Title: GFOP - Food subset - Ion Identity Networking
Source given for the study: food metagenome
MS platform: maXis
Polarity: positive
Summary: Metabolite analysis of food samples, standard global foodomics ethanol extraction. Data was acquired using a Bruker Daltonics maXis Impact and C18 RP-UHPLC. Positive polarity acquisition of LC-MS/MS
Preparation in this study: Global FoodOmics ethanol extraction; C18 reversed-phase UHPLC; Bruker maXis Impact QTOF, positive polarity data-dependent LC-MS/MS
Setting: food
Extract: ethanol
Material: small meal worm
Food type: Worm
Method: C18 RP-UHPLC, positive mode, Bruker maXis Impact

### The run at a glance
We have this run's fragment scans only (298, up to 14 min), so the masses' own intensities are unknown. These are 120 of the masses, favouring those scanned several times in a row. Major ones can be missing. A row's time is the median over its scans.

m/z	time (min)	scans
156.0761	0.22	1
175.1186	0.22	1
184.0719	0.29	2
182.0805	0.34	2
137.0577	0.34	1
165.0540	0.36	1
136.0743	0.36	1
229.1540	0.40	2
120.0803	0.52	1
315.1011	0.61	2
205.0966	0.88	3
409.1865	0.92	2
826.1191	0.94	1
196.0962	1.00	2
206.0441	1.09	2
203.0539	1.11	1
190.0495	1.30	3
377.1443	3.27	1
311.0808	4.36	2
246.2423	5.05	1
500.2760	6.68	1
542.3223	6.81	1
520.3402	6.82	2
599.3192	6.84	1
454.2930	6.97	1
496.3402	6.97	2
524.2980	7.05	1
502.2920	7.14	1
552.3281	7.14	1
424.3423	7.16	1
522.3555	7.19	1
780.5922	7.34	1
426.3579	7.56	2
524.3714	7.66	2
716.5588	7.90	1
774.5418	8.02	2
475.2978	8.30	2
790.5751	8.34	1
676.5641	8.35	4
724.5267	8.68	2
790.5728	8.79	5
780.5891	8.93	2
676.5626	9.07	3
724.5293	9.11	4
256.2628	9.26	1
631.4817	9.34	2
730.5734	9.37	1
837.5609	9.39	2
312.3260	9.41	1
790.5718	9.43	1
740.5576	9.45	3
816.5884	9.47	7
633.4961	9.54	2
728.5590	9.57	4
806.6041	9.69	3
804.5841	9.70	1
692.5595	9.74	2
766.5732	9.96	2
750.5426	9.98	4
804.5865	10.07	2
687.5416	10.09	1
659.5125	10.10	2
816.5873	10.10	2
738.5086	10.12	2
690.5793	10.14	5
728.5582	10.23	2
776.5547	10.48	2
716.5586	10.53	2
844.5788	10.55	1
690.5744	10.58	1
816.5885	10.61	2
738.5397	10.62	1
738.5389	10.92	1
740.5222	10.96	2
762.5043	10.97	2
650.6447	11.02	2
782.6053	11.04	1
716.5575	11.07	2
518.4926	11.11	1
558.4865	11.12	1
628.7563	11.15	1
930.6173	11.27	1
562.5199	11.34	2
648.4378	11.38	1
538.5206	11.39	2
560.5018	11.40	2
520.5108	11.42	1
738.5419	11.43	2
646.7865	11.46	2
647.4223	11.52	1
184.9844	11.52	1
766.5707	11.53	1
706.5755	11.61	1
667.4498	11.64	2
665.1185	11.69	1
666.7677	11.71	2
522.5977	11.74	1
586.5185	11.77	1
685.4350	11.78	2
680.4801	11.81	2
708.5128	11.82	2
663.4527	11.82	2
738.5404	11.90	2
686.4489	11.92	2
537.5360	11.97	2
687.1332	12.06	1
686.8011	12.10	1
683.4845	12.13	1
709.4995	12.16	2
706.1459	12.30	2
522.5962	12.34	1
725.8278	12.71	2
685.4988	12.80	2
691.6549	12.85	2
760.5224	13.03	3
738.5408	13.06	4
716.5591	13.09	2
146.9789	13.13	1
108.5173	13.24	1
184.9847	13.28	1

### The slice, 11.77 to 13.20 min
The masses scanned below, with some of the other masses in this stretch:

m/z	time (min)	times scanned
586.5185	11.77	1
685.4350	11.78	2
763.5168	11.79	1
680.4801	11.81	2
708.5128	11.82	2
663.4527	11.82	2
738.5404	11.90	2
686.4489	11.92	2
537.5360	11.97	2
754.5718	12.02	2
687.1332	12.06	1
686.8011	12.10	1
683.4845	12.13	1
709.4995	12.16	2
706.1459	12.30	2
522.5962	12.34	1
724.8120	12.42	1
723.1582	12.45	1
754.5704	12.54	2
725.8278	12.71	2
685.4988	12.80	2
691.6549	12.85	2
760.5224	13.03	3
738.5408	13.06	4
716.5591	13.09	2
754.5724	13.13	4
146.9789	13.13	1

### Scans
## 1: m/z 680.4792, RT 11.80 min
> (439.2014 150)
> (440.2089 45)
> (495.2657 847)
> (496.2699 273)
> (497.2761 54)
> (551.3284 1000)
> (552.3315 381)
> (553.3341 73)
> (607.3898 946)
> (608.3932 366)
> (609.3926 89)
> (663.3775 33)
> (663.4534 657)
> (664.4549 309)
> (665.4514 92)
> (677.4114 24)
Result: Likely Tris(2,4-di-tert-butylphenyl)phosphate, CC(C)(C)c1ccc(OP(=O)(Oc2ccc(C(C)(C)C)cc2C(C)(C)C)Oc2ccc(C(C)(C)C)cc2C(C)(C)C)c(C(C)(C)C)c1 (C42H63O4P, [M+NH4]+). Class: Organic phosphoric acids and derivatives.
Fragment ions:
m/z 439.2014 C26H32O4P+
m/z 495.2657 C30H40O4P+
m/z 551.3284 C34H48O4P+
m/z 607.3898 C38H56O4P+ (loss of C4H11N)
m/z 663.4534 C42H64O4P+ (loss of NH3)
Possible structures for C42H63O4P [M+NH4]+ (probability):
Tris(2,4-di-tert-butylphenyl)phosphate, CC(C)(C)c1ccc(OP(=O)(Oc2ccc(C(C)(C)C)cc2C(C)(C)C)Oc2ccc(C(C)(C)C)cc2C(C)(C)C)c(C(C)(C)C)c1, p=0.80
not listed, p=0.20

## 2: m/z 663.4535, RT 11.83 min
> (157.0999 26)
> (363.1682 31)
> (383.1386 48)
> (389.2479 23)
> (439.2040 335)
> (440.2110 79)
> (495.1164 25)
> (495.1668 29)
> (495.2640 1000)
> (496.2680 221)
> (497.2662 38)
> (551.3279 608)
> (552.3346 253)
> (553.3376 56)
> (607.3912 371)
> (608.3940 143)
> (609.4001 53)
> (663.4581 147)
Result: Elutes with scan 1, and the two masses fit one molecule, C42H63O4P, as [M+NH4]+ there and [M+H]+ here. [M+H]+ of Tris(2,4-di-tert-butylphenyl)phosphate (C42H63O4P); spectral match. CC(C)(C)c1cc(C(C)(C)C)ccc1OP(=O)(Oc1ccc(C(C)(C)C)cc1C(C)(C)C)Oc1ccc(C(C)(C)C)cc1C(C)(C)C. Compound class: Organic acids and derivatives > Organic phosphoric acids and derivatives.
Fragment ions:
m/z 383.1386 C22H24O4P+
m/z 439.2040 C26H32O4P+
m/z 495.2640 C30H40O4P+
m/z 551.3279 C34H48O4P+
m/z 552.3346 C34H49O4P+•
m/z 607.3912 C38H56O4P+ (loss of C4H8)
m/z 663.4581 C42H64O4P+ (precursor)

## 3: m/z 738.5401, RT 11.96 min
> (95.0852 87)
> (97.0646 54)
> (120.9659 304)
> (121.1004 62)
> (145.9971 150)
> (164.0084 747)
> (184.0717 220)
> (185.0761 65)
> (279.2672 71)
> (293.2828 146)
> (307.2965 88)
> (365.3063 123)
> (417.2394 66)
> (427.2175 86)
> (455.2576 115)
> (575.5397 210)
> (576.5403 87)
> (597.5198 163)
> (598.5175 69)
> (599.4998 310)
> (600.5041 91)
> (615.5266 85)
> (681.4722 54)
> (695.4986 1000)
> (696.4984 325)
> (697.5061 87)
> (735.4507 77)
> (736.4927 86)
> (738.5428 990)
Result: The ion is C40H78NNaO7P+. Class: Glycerophospholipids.
Fragment ions:
m/z 95.0852 C7H11+
m/z 97.0646 C6H9O+
m/z 121.1004 C9H13+
m/z 145.9971 C2H6NNaO3P+
m/z 164.0084 C2H8NNaO4P+
m/z 279.2672 C19H35O+
m/z 427.2175 C20H37NaO6P+
m/z 597.5198 C38H70NaO3+
m/z 695.4986 C38H73NaO7P+ (loss of C2H5N)
m/z 738.5428 C40H78NNaO7P+ (precursor)

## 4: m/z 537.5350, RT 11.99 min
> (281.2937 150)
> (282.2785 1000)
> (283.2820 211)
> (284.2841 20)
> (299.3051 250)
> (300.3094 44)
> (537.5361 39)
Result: [M+H]+ of C34H68N2O2; a weak lead is N-[2-(hexadecanoylamino)ethyl]hexadecanamide, CCCCCCCCCCCCCCCC(=O)NCCNC(=O)CCCCCCCCCCCCCCC or something close to it.
Fragment ions:
m/z 281.2937 C18H37N2+
m/z 282.2785 C18H36NO+
m/z 299.3051 C18H39N2O+
m/z 537.5361 C34H69N2O2+ (precursor)

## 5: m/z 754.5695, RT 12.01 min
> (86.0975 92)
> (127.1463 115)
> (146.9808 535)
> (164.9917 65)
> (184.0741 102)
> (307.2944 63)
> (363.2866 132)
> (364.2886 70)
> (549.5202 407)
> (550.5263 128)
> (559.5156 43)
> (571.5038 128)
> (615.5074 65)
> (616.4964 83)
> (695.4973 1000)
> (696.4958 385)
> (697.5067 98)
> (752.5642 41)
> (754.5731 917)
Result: [M+Na]+ of PC O-33:1, C41H82NO7P.
Fragment ions:
m/z 146.9808 C2H5NaO4P+
m/z 164.9917 C2H7NaO5P+
m/z 307.2944 C19H40NaO+
m/z 695.4973 C38H73NaO7P+ (loss of C3H9N)
m/z 696.4958 C37H72NNaO7P+ (loss of C4H10)
m/z 697.5067 C38H75NaO7P+ (loss of C3H7N)
m/z 754.5731 C41H82NNaO7P+ (precursor)

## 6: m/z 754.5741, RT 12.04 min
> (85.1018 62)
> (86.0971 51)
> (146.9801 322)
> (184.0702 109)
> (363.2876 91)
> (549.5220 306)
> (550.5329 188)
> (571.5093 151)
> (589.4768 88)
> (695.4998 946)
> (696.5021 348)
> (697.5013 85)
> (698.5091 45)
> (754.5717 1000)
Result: [M+Na]+ of PC O-33:1, C41H82NO7P.
Fragment ions:
m/z 85.1018 C6H13+
m/z 86.0971 C5H12N+
m/z 146.9801 C2H5NaO4P+
m/z 571.5093 C38H67O3+
m/z 695.4998 C38H73NaO7P+ (loss of C3H9N)
m/z 754.5717 C41H82NNaO7P+ (precursor)

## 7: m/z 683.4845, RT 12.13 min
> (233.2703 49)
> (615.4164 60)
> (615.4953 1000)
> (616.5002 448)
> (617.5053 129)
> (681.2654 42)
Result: Formula candidates: C46H67O2S+, score 0.17.

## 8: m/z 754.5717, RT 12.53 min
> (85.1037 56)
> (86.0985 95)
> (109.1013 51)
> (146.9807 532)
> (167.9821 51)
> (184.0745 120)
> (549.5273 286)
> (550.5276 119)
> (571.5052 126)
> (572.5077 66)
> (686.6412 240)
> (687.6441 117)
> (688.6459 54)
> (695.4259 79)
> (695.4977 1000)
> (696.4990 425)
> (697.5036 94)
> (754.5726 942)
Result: [M+Na]+ of PC O-33:1, C41H82NO7P.
Fragment ions:
m/z 109.1013 C8H13+
m/z 146.9807 C2H5NaO4P+
m/z 549.5273 C39H67N+•
m/z 695.4977 C38H73NaO7P+ (loss of C3H9N)
m/z 754.5726 C41H82NNaO7P+ (precursor)

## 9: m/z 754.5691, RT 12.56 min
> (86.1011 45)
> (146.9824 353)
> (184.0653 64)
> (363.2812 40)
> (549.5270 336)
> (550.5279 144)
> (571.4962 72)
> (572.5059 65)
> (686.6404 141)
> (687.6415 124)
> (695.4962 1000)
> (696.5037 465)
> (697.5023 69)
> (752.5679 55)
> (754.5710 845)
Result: [M+Na]+ of PC O-33:1, C41H82NO7P.
Fragment ions:
m/z 549.5270 C39H67N+•
m/z 695.4962 C38H73NaO7P+ (loss of C3H9N)

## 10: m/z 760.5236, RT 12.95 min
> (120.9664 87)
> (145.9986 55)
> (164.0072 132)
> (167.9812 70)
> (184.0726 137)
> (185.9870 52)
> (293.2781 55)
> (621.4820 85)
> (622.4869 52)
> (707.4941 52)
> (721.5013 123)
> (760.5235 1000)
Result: [M+H]+ of PC O-36:8, C44H74NO7P (rule-based lipid annotation).
Fragment ions:
m/z 145.9986 C4H5NO3P+
m/z 707.4941 C41H72O7P+ (loss of C3H3N)
m/z 721.5013 C41H72NO7P+•
m/z 760.5235 C44H75NO7P+ (precursor)

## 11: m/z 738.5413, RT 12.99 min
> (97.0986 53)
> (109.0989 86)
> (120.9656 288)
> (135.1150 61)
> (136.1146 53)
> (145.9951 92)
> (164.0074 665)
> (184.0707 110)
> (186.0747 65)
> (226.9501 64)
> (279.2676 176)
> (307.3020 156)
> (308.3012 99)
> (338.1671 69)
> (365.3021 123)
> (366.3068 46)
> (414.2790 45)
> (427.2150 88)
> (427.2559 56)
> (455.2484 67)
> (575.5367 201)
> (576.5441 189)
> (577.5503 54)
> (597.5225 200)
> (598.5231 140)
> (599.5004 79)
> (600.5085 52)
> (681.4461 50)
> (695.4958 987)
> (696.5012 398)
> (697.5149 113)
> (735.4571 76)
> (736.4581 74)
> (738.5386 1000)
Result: The ion is C40H78NNaO7P+. Class: Glycerophospholipids.
Fragment ions:
m/z 164.0074 C2H8NNaO4P+
m/z 186.0747 C8H12NO4+
m/z 279.2676 C19H35O+
m/z 455.2484 C22H41NaO6P+
m/z 598.5231 C34H74NNaO3P+
m/z 695.4958 C38H73NaO7P+ (loss of C2H5N)
m/z 738.5386 C40H78NNaO7P+ (precursor)

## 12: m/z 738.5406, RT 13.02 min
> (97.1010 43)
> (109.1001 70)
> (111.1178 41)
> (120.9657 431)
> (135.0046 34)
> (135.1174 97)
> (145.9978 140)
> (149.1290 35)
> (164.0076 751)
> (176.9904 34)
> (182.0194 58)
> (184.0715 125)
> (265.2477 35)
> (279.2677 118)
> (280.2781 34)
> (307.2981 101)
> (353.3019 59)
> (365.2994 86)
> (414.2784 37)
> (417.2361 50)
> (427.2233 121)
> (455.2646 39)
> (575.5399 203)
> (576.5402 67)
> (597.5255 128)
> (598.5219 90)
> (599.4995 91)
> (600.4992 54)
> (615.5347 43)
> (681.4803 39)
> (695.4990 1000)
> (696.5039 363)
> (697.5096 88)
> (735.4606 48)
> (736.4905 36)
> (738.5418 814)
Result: The ion is C40H78NNaO7P+. Class: Glycerophospholipids.
Fragment ions:
m/z 97.1010 C7H13+
m/z 109.1001 C8H13+
m/z 135.1174 C10H15+
m/z 145.9978 C2H6NNaO3P+
m/z 164.0076 C2H8NNaO4P+
m/z 279.2677 C19H35O+
m/z 365.2994 C21H42NaO3+
m/z 427.2233 C20H37NaO6P+
m/z 598.5219 C39H68NO3+
m/z 600.4992 C38H66NO4+
m/z 695.4990 C38H73NaO7P+ (loss of C2H5N)
m/z 738.5418 C40H78NNaO7P+ (precursor)

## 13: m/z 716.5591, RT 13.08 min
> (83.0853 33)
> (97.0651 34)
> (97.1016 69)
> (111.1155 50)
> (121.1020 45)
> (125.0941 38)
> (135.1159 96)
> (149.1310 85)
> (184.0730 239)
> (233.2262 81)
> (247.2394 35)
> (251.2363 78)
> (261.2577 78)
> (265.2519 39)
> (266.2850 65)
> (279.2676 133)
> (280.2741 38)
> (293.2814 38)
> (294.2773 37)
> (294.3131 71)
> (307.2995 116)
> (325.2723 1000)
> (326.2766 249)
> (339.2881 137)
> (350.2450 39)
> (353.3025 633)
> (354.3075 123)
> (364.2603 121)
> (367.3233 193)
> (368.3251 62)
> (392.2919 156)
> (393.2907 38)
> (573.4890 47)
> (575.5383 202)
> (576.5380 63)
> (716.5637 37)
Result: The ion is C40H79NO7P+. Class: Glycerophospholipids.
Fragment ions:
m/z 97.1016 C7H13+
m/z 111.1155 C8H15+
m/z 121.1020 C9H13+
m/z 135.1159 C10H15+
m/z 149.1310 C11H17+
m/z 233.2262 C17H29+
m/z 251.2363 C17H31O+
m/z 261.2577 C19H33+
m/z 266.2850 C18H36N+
m/z 279.2676 C19H35O+
m/z 294.3131 C20H40N+
m/z 307.2995 C21H39O+
m/z 325.2723 C20H37O3+
m/z 339.2881 C21H39O3+
m/z 353.3025 C22H41O3+
m/z 367.3233 C26H41N+•
m/z 573.4890 C37H65O4+
m/z 575.5383 C38H71O3+
m/z 716.5637 C40H79NO7P+ (precursor)

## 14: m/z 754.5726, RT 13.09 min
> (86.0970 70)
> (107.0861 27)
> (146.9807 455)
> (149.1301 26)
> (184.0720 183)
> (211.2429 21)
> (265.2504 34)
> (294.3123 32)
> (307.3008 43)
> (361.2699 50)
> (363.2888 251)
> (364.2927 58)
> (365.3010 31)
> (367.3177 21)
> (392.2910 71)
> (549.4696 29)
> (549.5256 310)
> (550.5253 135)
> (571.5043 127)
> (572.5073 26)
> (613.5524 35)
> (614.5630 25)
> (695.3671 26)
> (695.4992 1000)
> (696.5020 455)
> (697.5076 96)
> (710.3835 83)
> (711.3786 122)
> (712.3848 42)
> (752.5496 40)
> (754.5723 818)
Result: [M+Na]+ of PC O-33:1, C41H82NO7P.
Fragment ions:
m/z 86.0970 C5H12N+
m/z 146.9807 C2H5NaO4P+
m/z 307.3008 C21H39O+
m/z 363.2888 C23H39O3+
m/z 695.4992 C38H73NaO7P+ (loss of C3H9N)
m/z 754.5723 C41H82NNaO7P+ (precursor)

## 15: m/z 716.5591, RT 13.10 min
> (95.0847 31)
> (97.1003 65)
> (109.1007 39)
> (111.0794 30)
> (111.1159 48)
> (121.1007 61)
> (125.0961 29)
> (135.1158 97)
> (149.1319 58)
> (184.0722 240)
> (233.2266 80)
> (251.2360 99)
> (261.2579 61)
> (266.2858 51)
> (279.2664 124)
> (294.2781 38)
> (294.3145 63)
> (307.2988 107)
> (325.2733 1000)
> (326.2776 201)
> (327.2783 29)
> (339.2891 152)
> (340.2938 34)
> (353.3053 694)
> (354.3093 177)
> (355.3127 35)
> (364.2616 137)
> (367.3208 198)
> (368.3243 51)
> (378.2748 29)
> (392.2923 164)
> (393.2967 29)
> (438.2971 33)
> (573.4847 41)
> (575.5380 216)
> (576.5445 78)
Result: The ion is C40H79NO7P+.
Fragment ions:
m/z 97.1003 C7H13+
m/z 111.1159 C8H15+
m/z 121.1007 C9H13+
m/z 135.1158 C10H15+
m/z 149.1319 C11H17+
m/z 233.2266 C17H29+
m/z 251.2360 C17H31O+
m/z 261.2579 C19H33+
m/z 279.2664 C19H35O+
m/z 294.3145 C20H40N+
m/z 307.2988 C21H39O+
m/z 325.2733 C20H37O3+
m/z 339.2891 C21H39O3+
m/z 353.3053 C22H41O3+
m/z 367.3208 C23H43O3+
m/z 573.4847 C37H65O4+
m/z 575.5380 C38H71O3+
m/z 576.5445 C34H75NO3P+

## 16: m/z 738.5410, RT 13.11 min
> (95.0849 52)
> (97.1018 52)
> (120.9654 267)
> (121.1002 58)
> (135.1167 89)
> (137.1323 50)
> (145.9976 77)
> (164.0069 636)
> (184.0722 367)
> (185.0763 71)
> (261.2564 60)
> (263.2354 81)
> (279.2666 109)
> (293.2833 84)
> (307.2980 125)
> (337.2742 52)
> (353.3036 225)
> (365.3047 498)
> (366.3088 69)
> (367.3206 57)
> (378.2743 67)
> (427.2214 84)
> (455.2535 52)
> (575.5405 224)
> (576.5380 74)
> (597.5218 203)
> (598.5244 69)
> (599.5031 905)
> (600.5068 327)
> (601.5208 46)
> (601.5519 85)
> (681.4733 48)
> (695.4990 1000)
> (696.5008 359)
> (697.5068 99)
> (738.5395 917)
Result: Tentative composition C40H78NNaO7P+. Class: Glycerophospholipids.
Fragment ions:
m/z 95.0849 C7H11+
m/z 97.1018 C7H13+
m/z 121.1002 C9H13+
m/z 135.1167 C10H15+
m/z 137.1323 C10H17+
m/z 145.9976 C2H6NNaO3P+
m/z 164.0069 C2H8NNaO4P+
m/z 293.2833 C20H37O+
m/z 337.2742 C21H37O3+
m/z 365.3047 C23H41O3+
m/z 367.3206 C23H43O3+
m/z 427.2214 C20H37NaO6P+
m/z 455.2535 C22H41NaO6P+
m/z 575.5405 C38H71O3+
m/z 597.5218 C38H70NaO3+
m/z 601.5208 C39H69O4+
m/z 601.5519 C38H74NaO3+
m/z 695.4990 C38H73NaO7P+ (loss of C2H5N)
m/z 738.5395 C40H78NNaO7P+ (precursor)

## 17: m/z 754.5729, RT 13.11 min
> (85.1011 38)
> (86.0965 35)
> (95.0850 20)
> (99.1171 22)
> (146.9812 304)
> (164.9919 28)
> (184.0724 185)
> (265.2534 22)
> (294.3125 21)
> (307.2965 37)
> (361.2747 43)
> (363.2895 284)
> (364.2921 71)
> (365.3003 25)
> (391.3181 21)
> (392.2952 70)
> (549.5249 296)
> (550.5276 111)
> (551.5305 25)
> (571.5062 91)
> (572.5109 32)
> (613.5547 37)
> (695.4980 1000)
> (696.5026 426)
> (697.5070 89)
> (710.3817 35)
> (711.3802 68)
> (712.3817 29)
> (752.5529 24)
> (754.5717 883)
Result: [M+Na]+ of PC O-33:1, C41H82NO7P.
Fragment ions:
m/z 146.9812 C2H5NaO4P+
m/z 363.2895 C23H39O3+
m/z 392.2952 C27H38NO+
m/z 695.4980 C38H73NaO7P+ (loss of C3H9N)
m/z 754.5717 C41H82NNaO7P+ (precursor)

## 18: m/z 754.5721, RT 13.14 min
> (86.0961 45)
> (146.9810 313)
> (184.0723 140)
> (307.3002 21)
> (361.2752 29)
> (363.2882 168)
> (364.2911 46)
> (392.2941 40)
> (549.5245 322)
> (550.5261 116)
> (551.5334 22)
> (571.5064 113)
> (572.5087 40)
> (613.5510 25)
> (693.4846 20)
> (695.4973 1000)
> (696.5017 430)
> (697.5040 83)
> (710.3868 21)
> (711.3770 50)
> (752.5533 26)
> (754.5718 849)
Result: [M+Na]+ of PC O-33:1, C41H82NO7P.
Fragment ions:
m/z 86.0961 C5H12N+
m/z 146.9810 C2H5NaO4P+
m/z 549.5245 C36H69O3+
m/z 695.4973 C38H73NaO7P+ (loss of C3H9N)
m/z 754.5718 C41H82NNaO7P+ (precursor)

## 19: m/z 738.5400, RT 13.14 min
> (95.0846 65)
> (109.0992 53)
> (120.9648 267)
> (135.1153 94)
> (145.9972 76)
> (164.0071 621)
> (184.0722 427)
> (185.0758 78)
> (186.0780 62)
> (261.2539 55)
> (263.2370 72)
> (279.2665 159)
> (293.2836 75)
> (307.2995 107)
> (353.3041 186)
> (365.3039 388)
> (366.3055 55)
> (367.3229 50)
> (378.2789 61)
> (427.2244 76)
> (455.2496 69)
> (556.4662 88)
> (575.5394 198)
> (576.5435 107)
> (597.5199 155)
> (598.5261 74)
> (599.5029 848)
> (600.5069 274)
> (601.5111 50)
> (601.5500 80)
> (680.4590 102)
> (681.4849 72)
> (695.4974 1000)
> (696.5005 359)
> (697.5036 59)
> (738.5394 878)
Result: Tentative composition C40H78NNaO7P+. Class: Glycerophospholipids.
Fragment ions:
m/z 95.0846 C7H11+
m/z 135.1153 C10H15+
m/z 145.9972 C2H6NNaO3P+
m/z 164.0071 C2H8NNaO4P+
m/z 263.2370 C18H31O+
m/z 293.2836 C20H37O+
m/z 307.2995 C21H39O+
m/z 378.2789 C26H36NO+
m/z 455.2496 C22H41NaO6P+
m/z 556.4662 C34H63NNaO3+
m/z 597.5199 C38H70NaO3+
m/z 601.5500 C38H74NaO3+
m/z 680.4590 C36H68NNaO7P+ (loss of C4H10)
m/z 681.4849 C37H71NaO7P+ (loss of C3H7N)
m/z 695.4974 C38H73NaO7P+ (loss of C2H5N)
m/z 738.5394 C40H78NNaO7P+ (precursor)

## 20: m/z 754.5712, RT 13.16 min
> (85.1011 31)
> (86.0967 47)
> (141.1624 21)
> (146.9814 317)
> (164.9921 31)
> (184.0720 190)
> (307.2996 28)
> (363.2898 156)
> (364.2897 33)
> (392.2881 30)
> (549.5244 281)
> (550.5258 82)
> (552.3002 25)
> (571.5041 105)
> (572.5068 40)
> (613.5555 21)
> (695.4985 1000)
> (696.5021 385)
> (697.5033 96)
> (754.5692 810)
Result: [M+Na]+ of PC O-33:1, C41H82NO7P.
Fragment ions:
m/z 86.0967 C5H12N+
m/z 146.9814 C2H5NaO4P+
m/z 363.2898 C23H39O3+
m/z 549.5244 C36H69O3+
m/z 695.4985 C38H73NaO7P+ (loss of C3H9N)
m/z 754.5692 C41H82NNaO7P+ (precursor)

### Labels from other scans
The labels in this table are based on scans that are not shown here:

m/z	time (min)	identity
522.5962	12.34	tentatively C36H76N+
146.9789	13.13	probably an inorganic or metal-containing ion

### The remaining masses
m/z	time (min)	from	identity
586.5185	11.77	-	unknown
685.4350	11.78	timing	probably [M+Na]+ of the molecule that gives 663.4527 (putatively Tris(2,4-di-tert-butylphenyl)phosphate), usually a lab contaminant
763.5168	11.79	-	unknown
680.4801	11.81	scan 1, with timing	probably [M+NH4]+ of the molecule that gives 663.4527 (putatively Tris(2,4-di-tert-butylphenyl)phosphate), usually a lab contaminant
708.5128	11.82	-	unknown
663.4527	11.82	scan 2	putatively Tris(2,4-di-tert-butylphenyl)phosphate, C42H63O4P [M+H]+, usually a lab contaminant
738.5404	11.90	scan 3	C40H78NNaO7P+
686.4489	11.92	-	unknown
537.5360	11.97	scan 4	tentatively N-[2-(hexadecanoylamino)ethyl]hexadecanamide or an isomer, C34H68N2O2 [M+H]+, usually a lab contaminant
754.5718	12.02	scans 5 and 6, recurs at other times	PC O-33:1, C41H82NO7P [M+Na]+ (perhaps background, or a peak's tail)
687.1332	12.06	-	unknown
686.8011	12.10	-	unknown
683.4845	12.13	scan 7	unknown
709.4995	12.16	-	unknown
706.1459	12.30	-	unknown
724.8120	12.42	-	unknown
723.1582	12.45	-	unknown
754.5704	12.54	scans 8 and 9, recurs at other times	PC O-33:1, C41H82NO7P [M+Na]+ (perhaps background, or a peak's tail)
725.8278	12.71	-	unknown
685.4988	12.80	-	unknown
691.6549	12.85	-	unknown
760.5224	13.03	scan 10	PC O-36:8, C44H74NO7P [M+H]+
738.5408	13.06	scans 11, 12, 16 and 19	C40H78NNaO7P+
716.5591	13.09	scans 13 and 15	C40H79NO7P+
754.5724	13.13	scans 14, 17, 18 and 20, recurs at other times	PC O-33:1, C41H82NO7P [M+Na]+ (perhaps background, or a peak's tail)

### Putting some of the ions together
- At 11.82 min, 3 masses probably come from one molecule, putatively Tris(2,4-di-tert-butylphenyl)phosphate (C42H63O4P), usually a lab contaminant: 663.4527 [M+H]+, 685.4350 [M+Na]+ and 680.4801 [M+NH4]+.